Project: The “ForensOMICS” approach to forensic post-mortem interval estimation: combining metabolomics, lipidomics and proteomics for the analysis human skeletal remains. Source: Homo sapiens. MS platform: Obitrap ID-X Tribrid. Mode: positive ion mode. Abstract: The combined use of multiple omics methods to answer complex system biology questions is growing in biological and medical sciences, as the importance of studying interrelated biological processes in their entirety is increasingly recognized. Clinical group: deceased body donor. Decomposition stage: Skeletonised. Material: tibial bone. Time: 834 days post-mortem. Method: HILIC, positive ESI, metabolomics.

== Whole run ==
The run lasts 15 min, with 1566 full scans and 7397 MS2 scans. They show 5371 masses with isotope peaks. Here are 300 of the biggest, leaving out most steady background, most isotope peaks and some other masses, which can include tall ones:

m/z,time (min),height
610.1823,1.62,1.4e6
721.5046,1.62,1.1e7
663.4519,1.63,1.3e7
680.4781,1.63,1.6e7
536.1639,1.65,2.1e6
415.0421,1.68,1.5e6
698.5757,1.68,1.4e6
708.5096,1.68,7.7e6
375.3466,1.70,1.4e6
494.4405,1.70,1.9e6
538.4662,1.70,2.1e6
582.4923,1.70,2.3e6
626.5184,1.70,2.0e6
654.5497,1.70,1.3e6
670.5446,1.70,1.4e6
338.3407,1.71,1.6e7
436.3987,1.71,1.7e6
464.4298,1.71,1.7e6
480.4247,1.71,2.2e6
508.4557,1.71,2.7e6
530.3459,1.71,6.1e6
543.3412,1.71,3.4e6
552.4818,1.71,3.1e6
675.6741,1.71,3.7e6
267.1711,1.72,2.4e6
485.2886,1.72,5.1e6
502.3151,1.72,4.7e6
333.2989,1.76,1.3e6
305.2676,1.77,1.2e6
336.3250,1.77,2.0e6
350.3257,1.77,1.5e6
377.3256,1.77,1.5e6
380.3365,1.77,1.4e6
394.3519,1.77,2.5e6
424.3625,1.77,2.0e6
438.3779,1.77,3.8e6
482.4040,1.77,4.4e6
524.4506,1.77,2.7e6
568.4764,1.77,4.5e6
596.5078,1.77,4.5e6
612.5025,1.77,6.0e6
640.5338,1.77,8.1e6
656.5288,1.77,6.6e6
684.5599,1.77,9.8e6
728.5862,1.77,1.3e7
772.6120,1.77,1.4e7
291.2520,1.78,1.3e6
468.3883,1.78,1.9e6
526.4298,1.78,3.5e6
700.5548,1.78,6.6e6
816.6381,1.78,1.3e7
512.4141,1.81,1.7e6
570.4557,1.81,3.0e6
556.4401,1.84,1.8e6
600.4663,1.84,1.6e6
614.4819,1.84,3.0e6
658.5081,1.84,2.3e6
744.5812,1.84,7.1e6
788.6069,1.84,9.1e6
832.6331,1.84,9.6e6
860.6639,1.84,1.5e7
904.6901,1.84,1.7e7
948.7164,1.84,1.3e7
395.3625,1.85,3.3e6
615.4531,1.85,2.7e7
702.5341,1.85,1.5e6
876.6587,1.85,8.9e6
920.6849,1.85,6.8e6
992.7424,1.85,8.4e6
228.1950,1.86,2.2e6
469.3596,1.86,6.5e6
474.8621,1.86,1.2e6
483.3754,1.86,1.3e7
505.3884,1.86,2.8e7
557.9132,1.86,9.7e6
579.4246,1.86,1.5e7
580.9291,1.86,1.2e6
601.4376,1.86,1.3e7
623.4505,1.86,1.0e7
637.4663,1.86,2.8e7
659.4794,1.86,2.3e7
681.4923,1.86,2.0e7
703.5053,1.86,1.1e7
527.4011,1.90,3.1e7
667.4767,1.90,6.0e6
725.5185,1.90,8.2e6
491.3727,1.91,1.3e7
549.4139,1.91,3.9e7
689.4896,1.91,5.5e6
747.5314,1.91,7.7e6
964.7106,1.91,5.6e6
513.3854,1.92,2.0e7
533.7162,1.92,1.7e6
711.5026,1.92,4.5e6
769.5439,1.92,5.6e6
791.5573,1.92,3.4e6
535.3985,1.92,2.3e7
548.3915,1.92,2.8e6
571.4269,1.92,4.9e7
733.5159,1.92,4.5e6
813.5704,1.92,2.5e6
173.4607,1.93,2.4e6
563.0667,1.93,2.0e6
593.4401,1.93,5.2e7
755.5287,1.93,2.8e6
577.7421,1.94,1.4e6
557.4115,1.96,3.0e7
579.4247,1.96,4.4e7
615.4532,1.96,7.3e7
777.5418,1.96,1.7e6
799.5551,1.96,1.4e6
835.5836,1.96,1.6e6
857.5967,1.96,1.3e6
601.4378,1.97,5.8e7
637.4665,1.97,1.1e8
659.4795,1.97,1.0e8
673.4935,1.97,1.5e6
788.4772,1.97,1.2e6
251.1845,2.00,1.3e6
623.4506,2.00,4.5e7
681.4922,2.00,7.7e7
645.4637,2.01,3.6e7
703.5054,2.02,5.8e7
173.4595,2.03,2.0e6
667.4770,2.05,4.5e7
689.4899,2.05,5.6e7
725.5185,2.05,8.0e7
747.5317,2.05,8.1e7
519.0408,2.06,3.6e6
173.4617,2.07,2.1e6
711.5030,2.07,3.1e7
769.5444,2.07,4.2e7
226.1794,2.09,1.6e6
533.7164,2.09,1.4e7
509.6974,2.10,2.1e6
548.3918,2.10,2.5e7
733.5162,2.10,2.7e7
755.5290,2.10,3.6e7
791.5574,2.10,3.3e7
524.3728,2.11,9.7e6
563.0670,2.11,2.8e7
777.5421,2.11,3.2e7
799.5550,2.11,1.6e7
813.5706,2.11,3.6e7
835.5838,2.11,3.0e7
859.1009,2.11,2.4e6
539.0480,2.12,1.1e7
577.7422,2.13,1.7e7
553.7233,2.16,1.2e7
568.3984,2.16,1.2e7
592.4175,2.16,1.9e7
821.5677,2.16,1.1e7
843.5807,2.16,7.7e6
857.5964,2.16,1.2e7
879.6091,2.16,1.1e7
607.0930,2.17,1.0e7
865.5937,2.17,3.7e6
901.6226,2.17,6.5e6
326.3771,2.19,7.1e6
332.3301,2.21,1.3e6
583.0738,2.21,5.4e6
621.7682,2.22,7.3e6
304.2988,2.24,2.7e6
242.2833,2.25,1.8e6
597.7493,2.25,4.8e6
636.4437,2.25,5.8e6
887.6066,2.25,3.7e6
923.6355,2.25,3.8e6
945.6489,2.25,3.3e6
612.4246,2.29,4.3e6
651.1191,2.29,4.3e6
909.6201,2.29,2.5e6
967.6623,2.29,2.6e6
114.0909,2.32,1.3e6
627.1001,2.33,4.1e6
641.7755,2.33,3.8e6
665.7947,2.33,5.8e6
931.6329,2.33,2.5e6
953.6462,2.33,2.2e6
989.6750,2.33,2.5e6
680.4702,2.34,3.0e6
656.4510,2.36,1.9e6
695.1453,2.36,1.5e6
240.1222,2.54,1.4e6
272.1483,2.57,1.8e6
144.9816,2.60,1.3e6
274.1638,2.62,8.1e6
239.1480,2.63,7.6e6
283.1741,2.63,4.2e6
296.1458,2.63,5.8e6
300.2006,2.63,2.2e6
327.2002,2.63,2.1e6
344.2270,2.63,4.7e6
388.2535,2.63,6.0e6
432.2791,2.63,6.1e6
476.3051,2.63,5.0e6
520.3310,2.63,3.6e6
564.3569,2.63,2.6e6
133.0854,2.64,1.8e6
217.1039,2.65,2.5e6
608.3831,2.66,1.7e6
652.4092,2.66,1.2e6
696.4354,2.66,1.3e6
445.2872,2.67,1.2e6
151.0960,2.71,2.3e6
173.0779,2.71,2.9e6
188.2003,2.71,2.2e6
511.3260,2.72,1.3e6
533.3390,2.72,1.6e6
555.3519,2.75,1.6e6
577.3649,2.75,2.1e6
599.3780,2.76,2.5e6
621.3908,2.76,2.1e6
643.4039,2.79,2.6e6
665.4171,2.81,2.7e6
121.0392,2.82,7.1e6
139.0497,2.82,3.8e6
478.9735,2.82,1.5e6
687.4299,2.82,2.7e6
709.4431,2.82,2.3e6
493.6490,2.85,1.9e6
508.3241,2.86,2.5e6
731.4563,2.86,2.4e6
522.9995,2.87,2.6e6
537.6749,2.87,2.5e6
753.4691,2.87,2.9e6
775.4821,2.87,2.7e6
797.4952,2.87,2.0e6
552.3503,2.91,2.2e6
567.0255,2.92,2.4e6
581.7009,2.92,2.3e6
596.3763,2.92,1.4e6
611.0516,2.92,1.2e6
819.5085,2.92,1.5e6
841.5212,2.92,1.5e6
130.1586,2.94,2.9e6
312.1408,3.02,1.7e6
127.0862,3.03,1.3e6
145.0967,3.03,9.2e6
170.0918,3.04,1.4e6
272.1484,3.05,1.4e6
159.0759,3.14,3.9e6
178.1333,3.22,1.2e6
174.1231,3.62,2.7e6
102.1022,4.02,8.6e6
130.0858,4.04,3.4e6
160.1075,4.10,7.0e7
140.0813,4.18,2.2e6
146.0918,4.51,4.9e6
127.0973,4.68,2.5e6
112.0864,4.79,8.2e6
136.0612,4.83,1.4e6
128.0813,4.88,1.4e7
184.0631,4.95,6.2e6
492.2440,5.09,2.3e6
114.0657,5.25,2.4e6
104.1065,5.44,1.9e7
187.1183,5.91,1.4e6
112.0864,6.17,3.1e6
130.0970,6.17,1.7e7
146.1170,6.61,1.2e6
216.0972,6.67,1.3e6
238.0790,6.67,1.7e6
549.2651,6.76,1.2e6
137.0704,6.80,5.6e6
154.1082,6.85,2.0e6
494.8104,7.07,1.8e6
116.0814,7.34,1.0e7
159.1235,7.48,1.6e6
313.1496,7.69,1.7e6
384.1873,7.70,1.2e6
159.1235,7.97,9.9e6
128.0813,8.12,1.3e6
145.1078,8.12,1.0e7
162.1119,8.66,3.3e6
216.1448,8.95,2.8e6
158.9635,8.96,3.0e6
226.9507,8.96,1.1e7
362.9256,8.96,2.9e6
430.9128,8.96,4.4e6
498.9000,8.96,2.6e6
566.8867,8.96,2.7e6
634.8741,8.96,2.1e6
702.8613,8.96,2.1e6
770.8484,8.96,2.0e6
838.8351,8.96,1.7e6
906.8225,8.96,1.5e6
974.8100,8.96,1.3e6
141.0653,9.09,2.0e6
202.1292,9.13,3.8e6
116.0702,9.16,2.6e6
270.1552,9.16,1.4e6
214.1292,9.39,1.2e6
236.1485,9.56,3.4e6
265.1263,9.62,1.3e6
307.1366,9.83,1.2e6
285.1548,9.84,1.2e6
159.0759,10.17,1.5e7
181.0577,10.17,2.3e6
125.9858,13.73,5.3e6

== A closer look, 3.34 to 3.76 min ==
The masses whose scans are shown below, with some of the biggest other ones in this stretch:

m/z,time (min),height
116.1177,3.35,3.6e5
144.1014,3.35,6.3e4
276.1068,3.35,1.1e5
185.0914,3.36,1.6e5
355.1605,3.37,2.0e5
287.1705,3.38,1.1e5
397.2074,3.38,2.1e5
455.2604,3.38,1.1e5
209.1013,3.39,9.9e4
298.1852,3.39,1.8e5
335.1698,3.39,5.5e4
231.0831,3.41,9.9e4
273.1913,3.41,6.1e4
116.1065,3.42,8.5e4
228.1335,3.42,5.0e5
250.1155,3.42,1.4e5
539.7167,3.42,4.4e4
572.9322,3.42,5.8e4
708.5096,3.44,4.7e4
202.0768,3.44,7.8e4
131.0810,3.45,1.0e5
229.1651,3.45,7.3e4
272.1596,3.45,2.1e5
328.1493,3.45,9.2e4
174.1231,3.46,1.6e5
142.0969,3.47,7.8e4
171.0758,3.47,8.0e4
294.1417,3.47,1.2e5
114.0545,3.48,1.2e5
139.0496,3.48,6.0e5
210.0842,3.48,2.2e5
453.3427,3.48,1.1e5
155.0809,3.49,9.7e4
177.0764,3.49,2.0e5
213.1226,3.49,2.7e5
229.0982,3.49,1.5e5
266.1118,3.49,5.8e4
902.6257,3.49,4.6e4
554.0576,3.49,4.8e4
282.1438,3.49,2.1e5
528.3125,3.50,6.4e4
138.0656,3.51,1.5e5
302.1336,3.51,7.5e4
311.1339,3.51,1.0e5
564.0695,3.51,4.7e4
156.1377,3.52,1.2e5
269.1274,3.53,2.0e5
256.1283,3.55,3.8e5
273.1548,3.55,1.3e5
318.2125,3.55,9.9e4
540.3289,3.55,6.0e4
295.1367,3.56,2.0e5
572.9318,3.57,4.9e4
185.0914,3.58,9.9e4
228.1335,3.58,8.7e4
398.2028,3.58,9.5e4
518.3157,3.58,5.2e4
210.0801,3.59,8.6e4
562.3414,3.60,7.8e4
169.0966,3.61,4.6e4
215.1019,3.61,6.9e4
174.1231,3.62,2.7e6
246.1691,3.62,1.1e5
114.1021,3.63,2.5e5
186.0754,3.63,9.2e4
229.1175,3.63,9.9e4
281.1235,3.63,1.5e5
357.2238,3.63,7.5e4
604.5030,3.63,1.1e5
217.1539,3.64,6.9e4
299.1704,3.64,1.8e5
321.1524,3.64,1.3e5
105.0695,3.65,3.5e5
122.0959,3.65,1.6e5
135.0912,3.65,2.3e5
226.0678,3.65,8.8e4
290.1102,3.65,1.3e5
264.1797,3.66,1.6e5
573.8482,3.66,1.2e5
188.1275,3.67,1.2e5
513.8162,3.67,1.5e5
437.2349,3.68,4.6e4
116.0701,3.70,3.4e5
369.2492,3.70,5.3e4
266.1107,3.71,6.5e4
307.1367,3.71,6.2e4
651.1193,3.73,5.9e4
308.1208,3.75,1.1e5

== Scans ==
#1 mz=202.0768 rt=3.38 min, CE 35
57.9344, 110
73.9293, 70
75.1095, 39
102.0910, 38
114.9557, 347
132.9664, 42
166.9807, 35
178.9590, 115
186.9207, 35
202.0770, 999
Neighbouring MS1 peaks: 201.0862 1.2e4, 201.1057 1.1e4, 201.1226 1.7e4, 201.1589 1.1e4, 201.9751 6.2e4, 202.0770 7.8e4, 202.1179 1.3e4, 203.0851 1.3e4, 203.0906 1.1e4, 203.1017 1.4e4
Likely inorganic or metal-containing ion. The spectrum may be mixed.

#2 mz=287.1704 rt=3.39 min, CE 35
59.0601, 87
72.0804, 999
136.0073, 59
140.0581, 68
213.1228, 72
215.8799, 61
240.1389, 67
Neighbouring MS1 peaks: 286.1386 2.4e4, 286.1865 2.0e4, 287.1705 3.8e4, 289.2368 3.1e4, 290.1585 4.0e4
Ion formula probably C12H23N4O4+.
Assigned peaks: m/z 213.1228 C10H17N2O3+ | m/z 72.0804 C4H10N+ | m/z 59.0601 C2H7N2+

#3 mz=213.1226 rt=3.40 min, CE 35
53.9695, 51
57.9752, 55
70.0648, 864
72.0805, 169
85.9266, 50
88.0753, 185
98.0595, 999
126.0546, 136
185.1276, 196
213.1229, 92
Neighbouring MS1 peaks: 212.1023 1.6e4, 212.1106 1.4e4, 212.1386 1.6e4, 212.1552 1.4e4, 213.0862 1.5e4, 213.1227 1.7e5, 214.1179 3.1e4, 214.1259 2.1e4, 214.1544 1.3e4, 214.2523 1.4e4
Likely formula C10H16N2O3 ([M+H]+, ion C10H17N2O3+).
Possible structures for C10H16N2O3 [M+H]+ (probability): 2-(morpholine-4-carbonyl)pyrrolidine-1-carbaldehyde, O=CN1CCCC1C(=O)N1CCOCC1: 0.31 | something else: 0.69
Assigned peaks: m/z 213.1229 C10H17N2O3+ precursor | m/z 185.1276 C9H17N2O2+ | m/z 126.0546 C6H8NO2+ | m/z 98.0595 C5H8NO+ | m/z 88.0753 C4H10NO+ | m/z 72.0805 C4H10N+ | m/z 70.0648 C4H8N+

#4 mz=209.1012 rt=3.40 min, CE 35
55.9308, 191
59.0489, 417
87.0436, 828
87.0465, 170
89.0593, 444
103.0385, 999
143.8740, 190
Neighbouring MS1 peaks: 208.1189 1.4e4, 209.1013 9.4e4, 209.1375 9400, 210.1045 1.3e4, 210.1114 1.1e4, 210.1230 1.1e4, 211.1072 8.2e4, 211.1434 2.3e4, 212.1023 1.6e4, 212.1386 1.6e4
Composition C8H17O6+; not identified further.
Assigned peaks: m/z 103.0385 C4H7O3+ | m/z 89.0593 C4H9O2+ | m/z 87.0436 C4H7O2+ | m/z 59.0489 C3H7O+

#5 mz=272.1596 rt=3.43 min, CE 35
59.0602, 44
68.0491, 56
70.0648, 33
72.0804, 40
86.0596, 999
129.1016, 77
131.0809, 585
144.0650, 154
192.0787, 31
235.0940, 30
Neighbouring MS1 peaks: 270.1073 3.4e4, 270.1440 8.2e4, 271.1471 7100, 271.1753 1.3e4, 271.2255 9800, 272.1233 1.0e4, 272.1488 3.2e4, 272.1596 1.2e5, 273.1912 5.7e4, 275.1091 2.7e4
Likely formula C12H21N3O4 ([M+H]+, ion C12H22N3O4+).
Assigned peaks: m/z 144.0650 C6H10NO3+ | m/z 131.0809 C5H11N2O2+ | m/z 129.1016 C6H13N2O+ | m/z 86.0596 C4H8NO+ | m/z 68.0491 C4H6N+ | m/z 59.0602 C2H7N2+

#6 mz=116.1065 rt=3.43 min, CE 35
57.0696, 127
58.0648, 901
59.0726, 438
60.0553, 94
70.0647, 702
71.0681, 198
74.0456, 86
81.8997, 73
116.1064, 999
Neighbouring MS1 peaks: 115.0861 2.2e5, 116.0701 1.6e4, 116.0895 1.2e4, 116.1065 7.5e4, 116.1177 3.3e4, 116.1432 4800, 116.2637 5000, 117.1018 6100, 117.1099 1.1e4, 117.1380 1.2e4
Composition C6H14NO+; not identified further.
Possible structures for C6H14NO [M]+ (probability): Acetonyltrimethylammonium, CC(=O)C[N+](C)(C)C: 0.36 | 2-methoxyethenyl(trimethyl)azanium, COC=C[N+](C)(C)C: 0.04 | trimethyl(prop-2-enoxy)azanium, C=CCO[N+](C)(C)C: 0.03 | something else: 0.57
Assigned peaks: m/z 116.1064 C6H14NO+ precursor | m/z 70.0647 C4H8N+ | m/z 58.0648 C3H8N+ | m/z 57.0696 C4H9+

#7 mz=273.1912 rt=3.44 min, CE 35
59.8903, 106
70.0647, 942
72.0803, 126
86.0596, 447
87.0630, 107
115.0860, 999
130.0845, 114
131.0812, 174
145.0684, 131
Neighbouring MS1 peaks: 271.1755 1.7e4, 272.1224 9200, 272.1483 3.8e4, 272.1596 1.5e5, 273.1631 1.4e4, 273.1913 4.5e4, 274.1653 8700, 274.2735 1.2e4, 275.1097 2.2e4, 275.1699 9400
Ion formula probably C12H25N4O3+.
Assigned peaks: m/z 131.0812 C5H11N2O2+ | m/z 115.0860 C5H11N2O+ | m/z 86.0596 C4H8NO+ | m/z 72.0803 C4H10N+ | m/z 70.0647 C4H8N+

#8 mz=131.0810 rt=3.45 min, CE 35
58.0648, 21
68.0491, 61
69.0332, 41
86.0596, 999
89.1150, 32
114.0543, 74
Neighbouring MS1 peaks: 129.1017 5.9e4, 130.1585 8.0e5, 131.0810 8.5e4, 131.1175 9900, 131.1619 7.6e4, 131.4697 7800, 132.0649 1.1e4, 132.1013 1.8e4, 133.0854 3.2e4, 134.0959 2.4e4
Likely formula C5H10N2O2 ([M+H]+, ion C5H11N2O2+).
Possible structures for C5H10N2O2 [M+H]+ (probability): 4-hydroxypyrrolidine-2-carboxamide, NC(=O)C1CC(O)CN1: 0.28 | N-(3-hydroxypyrrolidin-2-yl)formamide, O=CNC1NCCC1O: 0.03 | something else: 0.69
Assigned peaks: m/z 114.0543 C5H8NO2+ | m/z 86.0596 C4H8NO+ | m/z 69.0332 C4H5O+ | m/z 68.0491 C4H6N+

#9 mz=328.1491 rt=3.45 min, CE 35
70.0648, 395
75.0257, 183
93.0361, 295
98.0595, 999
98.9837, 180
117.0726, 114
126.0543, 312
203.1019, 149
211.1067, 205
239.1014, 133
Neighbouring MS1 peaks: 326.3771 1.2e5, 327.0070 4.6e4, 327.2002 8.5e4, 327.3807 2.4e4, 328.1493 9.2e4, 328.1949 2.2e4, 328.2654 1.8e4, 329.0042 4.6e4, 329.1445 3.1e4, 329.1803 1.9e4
Likely formula C14H21N3O6 ([M+H]+, ion C14H22N3O6+).
Possible structures for C14H21N3O6 [M+H]+ (probability): CC(NC(=O)C1CC(O)CN1C(=O)C1CCCN1C=O)C(=O)O (in silico): 0.22 | something else: 0.78
Assigned peaks: m/z 239.1014 C11H15N2O4+ | m/z 211.1067 C10H15N2O3+ | m/z 203.1019 C8H15N2O4+ | m/z 126.0543 C6H8NO2+ | m/z 98.0595 C5H8NO+ | m/z 70.0648 C4H8N+

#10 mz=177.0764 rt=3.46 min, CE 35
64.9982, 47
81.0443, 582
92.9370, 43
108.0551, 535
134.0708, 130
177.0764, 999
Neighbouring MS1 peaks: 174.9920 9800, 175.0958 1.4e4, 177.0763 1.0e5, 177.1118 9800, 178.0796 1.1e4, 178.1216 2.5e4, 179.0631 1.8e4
Composition C8H9N4O+; not identified further.
Assigned peaks: m/z 177.0764 C8H9N4O+ precursor | m/z 134.0708 C7H8N3+ | m/z 108.0551 C5H6N3+ | m/z 81.0443 C4H5N2+

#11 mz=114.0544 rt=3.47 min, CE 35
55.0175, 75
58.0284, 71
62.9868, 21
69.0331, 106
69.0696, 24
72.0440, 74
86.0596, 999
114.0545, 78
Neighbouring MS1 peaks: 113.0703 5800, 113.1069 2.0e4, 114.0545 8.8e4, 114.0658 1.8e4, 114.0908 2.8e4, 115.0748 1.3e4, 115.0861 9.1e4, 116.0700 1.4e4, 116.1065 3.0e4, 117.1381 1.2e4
Composition C5H8NO2+; not identified further.
Possible structures (probability): 5-aminolevulinic acid, NCC(=O)CCC(=O)O as [M+H-H2O]+: 0.15 | N=C1CCCC(=O)O1 as [M+H]+ (in silico): 0.08 | Glutarimide, O=C1CCCC(=O)N1 as [M+H]+: 0.07 | something else: 0.70
Assigned peaks: m/z 114.0545 C5H8NO2+ precursor | m/z 86.0596 C4H8NO+ | m/z 72.0440 C3H6NO+ | m/z 69.0331 C4H5O+ | m/z 58.0284 C2H4NO+ | m/z 55.0175 C3H3O+

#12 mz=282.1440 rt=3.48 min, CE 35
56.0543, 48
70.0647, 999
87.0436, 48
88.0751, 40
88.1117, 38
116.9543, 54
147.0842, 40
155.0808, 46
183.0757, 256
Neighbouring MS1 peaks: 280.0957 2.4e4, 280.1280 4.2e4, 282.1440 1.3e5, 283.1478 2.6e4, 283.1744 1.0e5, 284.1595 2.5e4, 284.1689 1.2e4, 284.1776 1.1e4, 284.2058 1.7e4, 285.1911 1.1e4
Ion formula probably C13H20N3O4+.
Assigned peaks: m/z 183.0757 C8H11N2O3+ | m/z 155.0808 C7H11N2O2+ | m/z 88.0751 C4H10NO+ | m/z 87.0436 C4H7O2+ | m/z 70.0647 C4H8N+

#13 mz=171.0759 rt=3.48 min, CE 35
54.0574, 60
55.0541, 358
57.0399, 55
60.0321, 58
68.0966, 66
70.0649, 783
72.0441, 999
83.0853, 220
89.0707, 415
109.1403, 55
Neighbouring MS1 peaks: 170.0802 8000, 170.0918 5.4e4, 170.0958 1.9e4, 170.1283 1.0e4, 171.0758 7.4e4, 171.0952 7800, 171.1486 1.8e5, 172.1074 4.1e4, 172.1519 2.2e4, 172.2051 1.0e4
Composition C7H11N2O3+; not identified further.
Assigned peaks: m/z 89.0707 C3H9N2O+ | m/z 83.0853 C6H11+ | m/z 72.0441 C3H6NO+ | m/z 70.0649 C4H8N+ | m/z 55.0541 C4H7+

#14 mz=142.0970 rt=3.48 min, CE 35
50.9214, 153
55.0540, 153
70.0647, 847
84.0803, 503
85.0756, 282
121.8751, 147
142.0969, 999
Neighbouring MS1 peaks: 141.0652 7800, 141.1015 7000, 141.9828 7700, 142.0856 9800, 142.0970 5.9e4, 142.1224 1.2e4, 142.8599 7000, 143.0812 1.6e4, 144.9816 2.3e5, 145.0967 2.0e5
Composition C6H12N3O+; not identified further.
Possible structures for C6H11N3O [M+H]+ (probability): 3-propan-2-yl-2,5-dihydro-1H-1,2,4-triazin-6-one, CC(C)C1=NCC(=O)NN1: 0.14 | 1-oxa-2,8,10-triazaspiro[4.5]dec-2-ene, C1=NOC2(C1)CCNCN2: 0.09 | 2-(4-azidobutyl)oxirane, [N-]=[N+]=NCCCCC1CO1: 0.04 | something else: 0.73
Assigned peaks: m/z 142.0969 C6H12N3O+ precursor | m/z 85.0756 C4H9N2+ | m/z 84.0803 C5H10N+ | m/z 70.0647 C4H8N+ | m/z 55.0540 C4H7+

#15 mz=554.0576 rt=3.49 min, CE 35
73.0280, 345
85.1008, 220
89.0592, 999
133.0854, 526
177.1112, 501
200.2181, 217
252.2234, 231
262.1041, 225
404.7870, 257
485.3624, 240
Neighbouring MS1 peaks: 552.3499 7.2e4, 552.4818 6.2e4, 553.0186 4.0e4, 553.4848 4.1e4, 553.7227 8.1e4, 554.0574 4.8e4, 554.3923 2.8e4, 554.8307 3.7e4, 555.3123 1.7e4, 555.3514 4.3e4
Tentative formulas, best first: C16H21NNaO19+, score 0.20. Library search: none. The spectrum may be mixed.

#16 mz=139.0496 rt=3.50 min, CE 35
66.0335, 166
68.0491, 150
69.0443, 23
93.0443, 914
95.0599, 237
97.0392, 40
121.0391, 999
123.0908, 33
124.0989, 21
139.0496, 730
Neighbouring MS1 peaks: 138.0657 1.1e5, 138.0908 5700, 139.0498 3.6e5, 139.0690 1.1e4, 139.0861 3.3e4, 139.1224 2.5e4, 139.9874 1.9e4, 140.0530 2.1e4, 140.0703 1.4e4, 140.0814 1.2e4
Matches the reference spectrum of Urocanic acid. Formula C6H6N2O2, ion [M+H]+, structure O=C(O)C=Cc1cnc[nH]1.
Assigned peaks: m/z 139.0496 C6H7N2O2+ precursor | m/z 121.0391 C6H5N2O+ | m/z 97.0392 C4H5N2O+ | m/z 95.0599 C5H7N2+ | m/z 93.0443 C5H5N2+ | m/z 69.0443 C3H5N2+ | m/z 68.0491 C4H6N+ | m/z 66.0335 C4H4N+

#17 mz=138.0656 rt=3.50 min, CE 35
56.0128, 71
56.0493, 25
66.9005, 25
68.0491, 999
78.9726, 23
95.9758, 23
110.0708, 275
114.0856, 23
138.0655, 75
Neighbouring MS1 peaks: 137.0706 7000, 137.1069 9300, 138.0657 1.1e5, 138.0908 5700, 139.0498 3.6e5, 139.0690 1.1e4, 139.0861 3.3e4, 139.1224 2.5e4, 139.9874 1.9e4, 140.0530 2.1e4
Composition C6H8N3O+; not identified further.
Assigned peaks: m/z 138.0655 C6H8N3O+ precursor | m/z 110.0708 C5H8N3+ | m/z 68.0491 C4H6N+ | m/z 56.0128 C2H2NO+

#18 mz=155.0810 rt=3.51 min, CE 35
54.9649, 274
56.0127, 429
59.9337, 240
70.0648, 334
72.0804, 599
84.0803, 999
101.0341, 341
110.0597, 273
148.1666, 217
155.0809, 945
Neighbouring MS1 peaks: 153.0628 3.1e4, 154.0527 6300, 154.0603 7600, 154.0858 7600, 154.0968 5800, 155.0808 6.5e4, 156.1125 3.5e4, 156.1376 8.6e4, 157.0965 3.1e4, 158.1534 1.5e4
Composition C7H11N2O2+; not identified further.
Assigned peaks: m/z 155.0809 C7H11N2O2+ precursor | m/z 110.0597 C6H8NO+ | m/z 101.0341 C3H5N2O2+ | m/z 84.0803 C5H10N+ | m/z 72.0804 C4H10N+ | m/z 70.0648 C4H8N+ | m/z 56.0127 C2H2NO+

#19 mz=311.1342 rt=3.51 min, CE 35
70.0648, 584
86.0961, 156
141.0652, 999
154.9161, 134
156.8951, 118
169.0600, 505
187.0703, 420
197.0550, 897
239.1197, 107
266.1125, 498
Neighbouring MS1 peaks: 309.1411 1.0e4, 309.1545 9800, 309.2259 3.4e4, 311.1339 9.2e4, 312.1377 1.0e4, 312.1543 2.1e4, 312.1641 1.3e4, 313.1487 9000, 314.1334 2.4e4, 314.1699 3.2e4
Composition C13H19N4O5+; not identified further. Class: Carboxylic acids and derivatives.
Assigned peaks: m/z 266.1125 C12H16N3O4+ | m/z 197.0550 C8H9N2O4+ | m/z 187.0703 C7H11N2O4+ | m/z 169.0600 C7H9N2O3+ | m/z 141.0652 C6H9N2O2+ | m/z 86.0961 C5H12N+ | m/z 70.0648 C4H8N+

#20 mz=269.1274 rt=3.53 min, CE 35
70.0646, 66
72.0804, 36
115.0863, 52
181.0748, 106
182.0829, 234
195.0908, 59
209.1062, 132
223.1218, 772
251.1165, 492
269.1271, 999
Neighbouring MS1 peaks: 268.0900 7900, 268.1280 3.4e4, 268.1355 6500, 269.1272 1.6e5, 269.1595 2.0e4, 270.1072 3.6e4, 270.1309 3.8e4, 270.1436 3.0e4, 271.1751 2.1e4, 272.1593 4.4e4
Likely formula C16H16N2O2 ([M+H]+, ion C16H17N2O2+).
Possible structures for C16H16N2O2 [M+H]+ (probability): O=C(O)CCCCc1nccc2c1[nH]c1ccccc12 (in silico): 0.12 | CC(CC(=O)O)Cc1nccc2c1[nH]c1ccccc12 (in silico): 0.06 | something else: 0.82
Assigned peaks: m/z 269.1271 C16H17N2O2+ precursor | m/z 251.1165 C16H15N2O+ | m/z 223.1218 C15H15N2+ | m/z 209.1062 C14H13N2+ | m/z 195.0908 C13H11N2+ | m/z 182.0829 C12H10N2+• | m/z 181.0748 C12H9N2+ | m/z 115.0863 C5H11N2O+ | m/z 72.0804 C4H10N+ | m/z 70.0646 C4H8N+

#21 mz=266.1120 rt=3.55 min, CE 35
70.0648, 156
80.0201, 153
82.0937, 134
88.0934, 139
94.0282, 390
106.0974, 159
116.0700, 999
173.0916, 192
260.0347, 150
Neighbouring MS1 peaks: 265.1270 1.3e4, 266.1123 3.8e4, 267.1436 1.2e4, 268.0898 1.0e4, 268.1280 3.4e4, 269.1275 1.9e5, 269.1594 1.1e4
Likely formula C12H15N3O4 ([M+H]+, ion C12H16N3O4+). A better scan would help confirm this.
Possible structures for C12H15N3O4 [M+H]+ (probability): O=C(NCC(=O)N1CCCC1C(=O)O)c1ccc[nH]1 (in silico): 0.19 | something else: 0.81
Assigned peaks: m/z 173.0916 C7H13N2O3+ | m/z 116.0700 C5H10NO2+ | m/z 94.0282 C5H4NO+ | m/z 70.0648 C4H8N+

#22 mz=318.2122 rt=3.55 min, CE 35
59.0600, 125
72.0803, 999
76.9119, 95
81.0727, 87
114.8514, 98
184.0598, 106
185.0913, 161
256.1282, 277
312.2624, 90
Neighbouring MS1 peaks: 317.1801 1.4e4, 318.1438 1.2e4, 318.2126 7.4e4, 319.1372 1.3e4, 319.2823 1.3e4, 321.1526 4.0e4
Formula: undetermined. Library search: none.

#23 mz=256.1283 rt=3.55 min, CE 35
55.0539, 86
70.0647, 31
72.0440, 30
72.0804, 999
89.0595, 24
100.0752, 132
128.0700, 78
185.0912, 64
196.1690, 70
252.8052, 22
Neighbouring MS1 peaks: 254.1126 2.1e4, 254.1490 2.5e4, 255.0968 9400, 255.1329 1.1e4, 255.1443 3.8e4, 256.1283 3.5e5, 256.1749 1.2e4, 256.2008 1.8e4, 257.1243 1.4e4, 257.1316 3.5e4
Composition C11H18N3O4+; not identified further.
Assigned peaks: m/z 185.0912 C8H13N2O3+ | m/z 128.0700 C6H10NO2+ | m/z 100.0752 C5H10NO+ | m/z 72.0804 C4H10N+ | m/z 55.0539 C4H7+

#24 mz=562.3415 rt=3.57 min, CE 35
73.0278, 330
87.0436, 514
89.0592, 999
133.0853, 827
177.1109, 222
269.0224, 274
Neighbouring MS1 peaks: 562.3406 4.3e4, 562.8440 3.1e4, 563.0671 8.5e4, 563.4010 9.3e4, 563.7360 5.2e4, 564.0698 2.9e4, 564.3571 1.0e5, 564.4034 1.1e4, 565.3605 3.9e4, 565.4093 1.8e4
Likely formula C24H48O13 ([M+NH4]+, ion C24H52NO13+).
Possible structures for C24H48O13 [M+NH4]+ (probability): COC(=O)CCOCCOCCOCCOCCOCCOCCOCCOCCOCCOCCO: 0.23 | O=C(O)CCCOCCOCCOCCOCCOCCOCCOCCOCCOCCOCCO (in silico): 0.04 | something else: 0.73
Assigned peaks: m/z 177.1109 C8H17O4+ | m/z 133.0853 C6H13O3+ | m/z 89.0592 C4H9O2+ | m/z 87.0436 C4H7O2+ | m/z 73.0278 C3H5O2+

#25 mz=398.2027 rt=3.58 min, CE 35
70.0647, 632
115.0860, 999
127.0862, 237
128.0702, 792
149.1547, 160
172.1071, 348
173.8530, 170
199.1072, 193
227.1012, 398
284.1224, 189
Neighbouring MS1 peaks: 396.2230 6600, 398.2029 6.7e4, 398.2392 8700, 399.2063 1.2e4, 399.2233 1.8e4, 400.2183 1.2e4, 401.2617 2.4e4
Formula: undetermined. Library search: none.

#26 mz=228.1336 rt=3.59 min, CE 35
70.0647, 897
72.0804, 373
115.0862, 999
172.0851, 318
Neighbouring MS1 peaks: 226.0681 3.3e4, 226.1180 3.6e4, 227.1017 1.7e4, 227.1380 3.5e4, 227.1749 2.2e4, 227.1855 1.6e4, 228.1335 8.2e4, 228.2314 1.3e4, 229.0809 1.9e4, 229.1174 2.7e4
Ion formula probably C10H18N3O3+.
Assigned peaks: m/z 115.0862 C5H11N2O+ | m/z 72.0804 C4H10N+ | m/z 70.0647 C4H8N+

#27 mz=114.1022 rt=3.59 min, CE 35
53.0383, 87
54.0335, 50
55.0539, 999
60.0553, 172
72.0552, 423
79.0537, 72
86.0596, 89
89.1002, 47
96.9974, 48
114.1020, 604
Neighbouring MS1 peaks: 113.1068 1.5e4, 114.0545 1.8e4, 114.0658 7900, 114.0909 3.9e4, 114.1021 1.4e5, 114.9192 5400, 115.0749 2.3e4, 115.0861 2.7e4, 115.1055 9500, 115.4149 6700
Likely formula C5H11N3 ([M+H]+, ion C5H12N3+). Class: Organonitrogen compounds.
Possible structures for C5H11N3 [M+H]+ (probability): 2-but-3-enylguanidine, C=CCCN=C(N)N: 0.34 | 2-(cyclopropylmethyl)guanidine, NC(N)=NCC1CC1: 0.05 | something else: 0.61
Assigned peaks: m/z 114.1020 C5H12N3+ precursor | m/z 55.0539 C4H7+ | m/z 54.0335 C3H4N+ | m/z 53.0383 C4H5+

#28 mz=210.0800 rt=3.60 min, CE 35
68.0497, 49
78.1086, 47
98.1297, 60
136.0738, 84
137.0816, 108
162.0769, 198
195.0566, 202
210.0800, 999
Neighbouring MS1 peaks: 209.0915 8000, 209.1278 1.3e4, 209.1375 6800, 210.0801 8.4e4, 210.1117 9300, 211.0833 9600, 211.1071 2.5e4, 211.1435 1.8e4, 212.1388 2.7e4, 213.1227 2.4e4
Likely formula C8H11N5S ([M+H]+, ion C8H12N5S+).
Possible structures (probability): 3,7-dimethyl-2-methylsulfanylpurin-6-imine, CSc1nc(=N)c2c(ncn2C)n1C as [M+H]+: 0.21 | 7,9-dimethyl-6-methylsulfanylpurin-9-ium-2-amine, CSc1nc(N)nc2c1n(C)c[n+]2C as [M]+: 0.03 | something else: 0.76
Assigned peaks: m/z 210.0800 C8H12N5S+ precursor | m/z 195.0566 C7H9N5S+• | m/z 162.0769 C7H8N5+ | m/z 137.0816 C6H9N4+ | m/z 136.0738 C6H8N4+• | m/z 68.0497 C4H6N+

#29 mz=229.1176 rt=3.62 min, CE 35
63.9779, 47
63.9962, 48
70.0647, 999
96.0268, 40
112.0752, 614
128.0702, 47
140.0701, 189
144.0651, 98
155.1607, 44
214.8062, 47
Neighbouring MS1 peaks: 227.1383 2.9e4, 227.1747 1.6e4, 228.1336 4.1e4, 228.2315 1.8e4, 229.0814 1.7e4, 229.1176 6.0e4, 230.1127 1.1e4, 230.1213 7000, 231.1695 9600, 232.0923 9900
Likely formula C10H16N2O4 ([M+H]+, ion C10H17N2O4+).
Possible structures for C10H16N2O4 [M+H]+ (probability): CC(=O)N1CCCC1C(=O)NC(C)C(=O)O (in silico): 0.11 | something else: 0.89
Assigned peaks: m/z 144.0651 C6H10NO3+ | m/z 140.0701 C7H10NO2+ | m/z 128.0702 C6H10NO2+ | m/z 112.0752 C6H10NO+ | m/z 70.0647 C4H8N+

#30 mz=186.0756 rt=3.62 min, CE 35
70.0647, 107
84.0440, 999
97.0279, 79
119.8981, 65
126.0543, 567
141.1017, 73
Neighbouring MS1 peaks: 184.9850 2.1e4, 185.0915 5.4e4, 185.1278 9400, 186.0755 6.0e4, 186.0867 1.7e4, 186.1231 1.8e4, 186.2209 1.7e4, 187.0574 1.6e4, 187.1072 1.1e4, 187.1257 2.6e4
Composition C8H12NO4+; not identified further.
Assigned peaks: m/z 126.0543 C6H8NO2+ | m/z 97.0279 C5H5O2+ | m/z 84.0440 C4H6NO+ | m/z 70.0647 C4H8N+

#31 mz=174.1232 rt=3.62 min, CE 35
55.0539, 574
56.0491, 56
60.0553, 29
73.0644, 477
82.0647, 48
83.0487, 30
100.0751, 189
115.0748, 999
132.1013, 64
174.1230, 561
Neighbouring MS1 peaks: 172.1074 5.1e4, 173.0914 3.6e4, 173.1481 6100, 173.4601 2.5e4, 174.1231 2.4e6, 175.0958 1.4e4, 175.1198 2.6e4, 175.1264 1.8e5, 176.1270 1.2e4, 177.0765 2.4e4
Likely formula C7H15N3O2 ([M+H]+, ion C7H16N3O2+).
Assigned peaks: m/z 174.1230 C7H16N3O2+ precursor | m/z 132.1013 C6H14NO2+ | m/z 115.0748 C6H11O2+ | m/z 100.0751 C5H10NO+ | m/z 82.0647 C5H8N+ | m/z 73.0644 C4H9O+ | m/z 56.0491 C3H6N+ | m/z 55.0539 C4H7+

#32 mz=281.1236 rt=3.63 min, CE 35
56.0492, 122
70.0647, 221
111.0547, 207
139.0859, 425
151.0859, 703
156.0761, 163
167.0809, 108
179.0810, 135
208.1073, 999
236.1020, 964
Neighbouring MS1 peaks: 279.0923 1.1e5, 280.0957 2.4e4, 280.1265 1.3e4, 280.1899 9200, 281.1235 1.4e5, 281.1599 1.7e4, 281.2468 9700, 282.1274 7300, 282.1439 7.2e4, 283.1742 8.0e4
Composition C12H17N4O4+; not identified further.
Assigned peaks: m/z 236.1020 C11H14N3O3+ | m/z 208.1073 C10H14N3O2+ | m/z 179.0810 C9H11N2O2+ | m/z 167.0809 C8H11N2O2+ | m/z 156.0761 C6H10N3O2+ | m/z 151.0859 C8H11N2O+ | m/z 139.0859 C7H11N2O+ | m/z 111.0547 C5H7N2O+ | m/z 70.0647 C4H8N+ | m/z 56.0492 C3H6N+

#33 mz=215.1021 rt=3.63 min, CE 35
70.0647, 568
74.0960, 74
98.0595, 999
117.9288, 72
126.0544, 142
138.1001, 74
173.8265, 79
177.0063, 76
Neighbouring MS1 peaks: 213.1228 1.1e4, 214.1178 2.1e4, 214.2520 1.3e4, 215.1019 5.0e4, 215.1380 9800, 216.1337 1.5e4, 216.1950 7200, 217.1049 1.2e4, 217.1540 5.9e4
Likely formula C9H14N2O4 ([M+H]+, ion C9H15N2O4+).
Possible structures for C9H14N2O4 [M+H]+ (probability): CC(NC(=O)C1CCCN1C=O)C(=O)O (in silico): 0.19 | something else: 0.81
Assigned peaks: m/z 126.0544 C6H8NO2+ | m/z 98.0595 C5H8NO+ | m/z 74.0960 C4H12N+ | m/z 70.0647 C4H8N+

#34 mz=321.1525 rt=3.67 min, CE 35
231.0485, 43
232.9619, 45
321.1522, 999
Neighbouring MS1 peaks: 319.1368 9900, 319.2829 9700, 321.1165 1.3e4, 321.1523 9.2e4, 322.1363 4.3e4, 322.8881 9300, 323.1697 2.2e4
Composition C13H22N4NaO4+; not identified further. This ion alone may not settle the call.

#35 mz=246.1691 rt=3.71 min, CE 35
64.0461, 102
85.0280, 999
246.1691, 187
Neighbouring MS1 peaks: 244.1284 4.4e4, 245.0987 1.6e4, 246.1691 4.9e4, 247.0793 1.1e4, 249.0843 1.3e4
Composition C12H24NO4+; not identified further. A better scan would help confirm this.
Assigned peaks: m/z 246.1691 C12H24NO4+ precursor | m/z 85.0280 C4H5O2+

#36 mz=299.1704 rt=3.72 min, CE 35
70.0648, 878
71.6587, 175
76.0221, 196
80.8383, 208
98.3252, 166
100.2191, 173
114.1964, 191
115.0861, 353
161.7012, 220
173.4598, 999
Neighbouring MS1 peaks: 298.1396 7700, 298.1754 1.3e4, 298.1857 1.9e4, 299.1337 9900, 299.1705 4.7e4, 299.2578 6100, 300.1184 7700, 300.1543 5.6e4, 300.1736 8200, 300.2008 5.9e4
Ion formula probably C13H23N4O4+. Much of the strong signal is not assigned to this ion.

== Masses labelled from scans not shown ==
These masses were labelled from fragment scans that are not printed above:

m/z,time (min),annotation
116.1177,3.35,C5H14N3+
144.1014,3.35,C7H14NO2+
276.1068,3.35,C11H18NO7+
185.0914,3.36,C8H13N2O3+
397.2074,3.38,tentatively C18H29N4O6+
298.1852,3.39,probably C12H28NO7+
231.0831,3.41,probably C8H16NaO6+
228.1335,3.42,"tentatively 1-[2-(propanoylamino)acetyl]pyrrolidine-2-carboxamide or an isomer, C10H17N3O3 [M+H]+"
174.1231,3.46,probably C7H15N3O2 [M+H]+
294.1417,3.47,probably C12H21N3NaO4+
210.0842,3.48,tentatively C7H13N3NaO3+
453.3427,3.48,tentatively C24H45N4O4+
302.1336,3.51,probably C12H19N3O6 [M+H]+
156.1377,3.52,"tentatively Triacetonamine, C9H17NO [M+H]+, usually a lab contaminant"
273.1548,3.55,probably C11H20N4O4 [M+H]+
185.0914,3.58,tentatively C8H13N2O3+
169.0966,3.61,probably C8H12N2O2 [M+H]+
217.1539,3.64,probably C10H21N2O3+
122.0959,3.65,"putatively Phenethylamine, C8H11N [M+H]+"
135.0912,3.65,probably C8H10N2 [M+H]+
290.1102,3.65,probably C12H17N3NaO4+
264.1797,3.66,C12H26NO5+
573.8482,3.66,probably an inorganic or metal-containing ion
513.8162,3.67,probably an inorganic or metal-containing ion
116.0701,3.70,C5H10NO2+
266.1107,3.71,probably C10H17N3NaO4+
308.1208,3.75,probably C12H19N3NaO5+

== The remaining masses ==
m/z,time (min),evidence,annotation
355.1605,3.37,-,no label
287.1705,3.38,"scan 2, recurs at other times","tentatively C12H23N4O4+ (perhaps background, or a peak's tail)"
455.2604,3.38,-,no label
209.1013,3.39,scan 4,C8H17O6+
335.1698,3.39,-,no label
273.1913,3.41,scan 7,tentatively C12H25N4O3+
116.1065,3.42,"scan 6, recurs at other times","C6H14NO+ (perhaps background, or a peak's tail)"
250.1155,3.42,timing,probably [M+Na]+ of the molecule that gives 228.1335 (C10H17N3O3)
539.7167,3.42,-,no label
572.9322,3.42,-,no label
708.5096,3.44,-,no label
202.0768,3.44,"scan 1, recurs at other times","probably an inorganic or metal-containing ion (perhaps background, or a peak's tail)"
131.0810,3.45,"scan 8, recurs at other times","probably C5H10N2O2 [M+H]+ (perhaps background, or a peak's tail)"
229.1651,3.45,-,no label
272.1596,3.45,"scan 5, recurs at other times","probably C12H21N3O4 [M+H]+ (perhaps background, or a peak's tail)"
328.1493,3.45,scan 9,probably C14H21N3O6 [M+H]+
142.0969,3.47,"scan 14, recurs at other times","C6H12N3O+ (perhaps background, or a peak's tail)"
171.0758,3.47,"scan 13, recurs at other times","C7H11N2O3+ (perhaps background, or a peak's tail)"
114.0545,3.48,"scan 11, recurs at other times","C5H8NO2+ (perhaps background, or a peak's tail)"
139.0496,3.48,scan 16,"putatively Urocanic acid, C6H6N2O2 [M+H]+"
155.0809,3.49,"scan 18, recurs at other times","C7H11N2O2+ (perhaps background, or a peak's tail)"
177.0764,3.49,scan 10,C8H9N4O+
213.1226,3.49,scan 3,probably C10H16N2O3 [M+H]+
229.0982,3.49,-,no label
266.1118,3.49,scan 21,probably C12H15N3O4 [M+H]+
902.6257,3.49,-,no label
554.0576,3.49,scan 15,no label
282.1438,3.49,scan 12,tentatively C13H20N3O4+
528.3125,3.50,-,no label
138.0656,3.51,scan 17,C6H8N3O+
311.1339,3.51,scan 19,C13H19N4O5+
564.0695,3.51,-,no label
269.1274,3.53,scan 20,probably C16H16N2O2 [M+H]+
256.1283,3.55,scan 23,C11H18N3O4+
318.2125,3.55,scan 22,no label
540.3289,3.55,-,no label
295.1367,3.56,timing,probably [M+Na]+ of the molecule that gives 273.1548 (C11H20N4O4)
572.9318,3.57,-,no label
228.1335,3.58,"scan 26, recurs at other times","tentatively C10H18N3O3+ (perhaps background, or a peak's tail)"
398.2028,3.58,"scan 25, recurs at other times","no label (perhaps background, or a peak's tail)"
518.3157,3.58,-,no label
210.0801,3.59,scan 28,probably C8H11N5S [M+H]+
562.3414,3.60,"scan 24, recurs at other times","probably C24H48O13 [M+NH4]+ (perhaps background, or a peak's tail)"
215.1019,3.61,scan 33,probably C9H14N2O4 [M+H]+
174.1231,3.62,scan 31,probably C7H15N3O2 [M+H]+
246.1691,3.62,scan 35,probably C12H24NO4+
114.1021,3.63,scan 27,probably C5H11N3 [M+H]+
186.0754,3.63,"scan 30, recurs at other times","C8H12NO4+ (perhaps background, or a peak's tail)"
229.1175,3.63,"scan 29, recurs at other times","probably C10H16N2O4 [M+H]+ (perhaps background, or a peak's tail)"
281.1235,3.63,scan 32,C12H17N4O4+
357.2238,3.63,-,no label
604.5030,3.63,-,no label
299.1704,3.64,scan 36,tentatively C13H23N4O4+ (the spectrum may be mixed)
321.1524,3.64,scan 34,probably C13H22N4NaO4+
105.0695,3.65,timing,probably [M+H-NH3]+ of the molecule that gives 122.0959 (putatively Phenethylamine)
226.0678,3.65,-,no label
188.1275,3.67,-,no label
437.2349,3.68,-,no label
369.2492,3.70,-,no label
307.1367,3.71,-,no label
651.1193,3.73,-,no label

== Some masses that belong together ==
- At 3.42 min, 2 masses probably come from one molecule, tentatively 1-[2-(propanoylamino)acetyl]pyrrolidine-2-carboxamide or an isomer (C10H17N3O3): 228.1335 [M+H]+ and 250.1155 [M+Na]+.
- At 3.55 min, 2 masses probably come from one molecule, C11H20N4O4: 273.1548 [M+H]+ and 295.1367 [M+Na]+.
- At 3.65 min, 2 masses probably come from one molecule, putatively Phenethylamine (C8H11N): 122.0959 [M+H]+ and 105.0695 [M+H-NH3]+.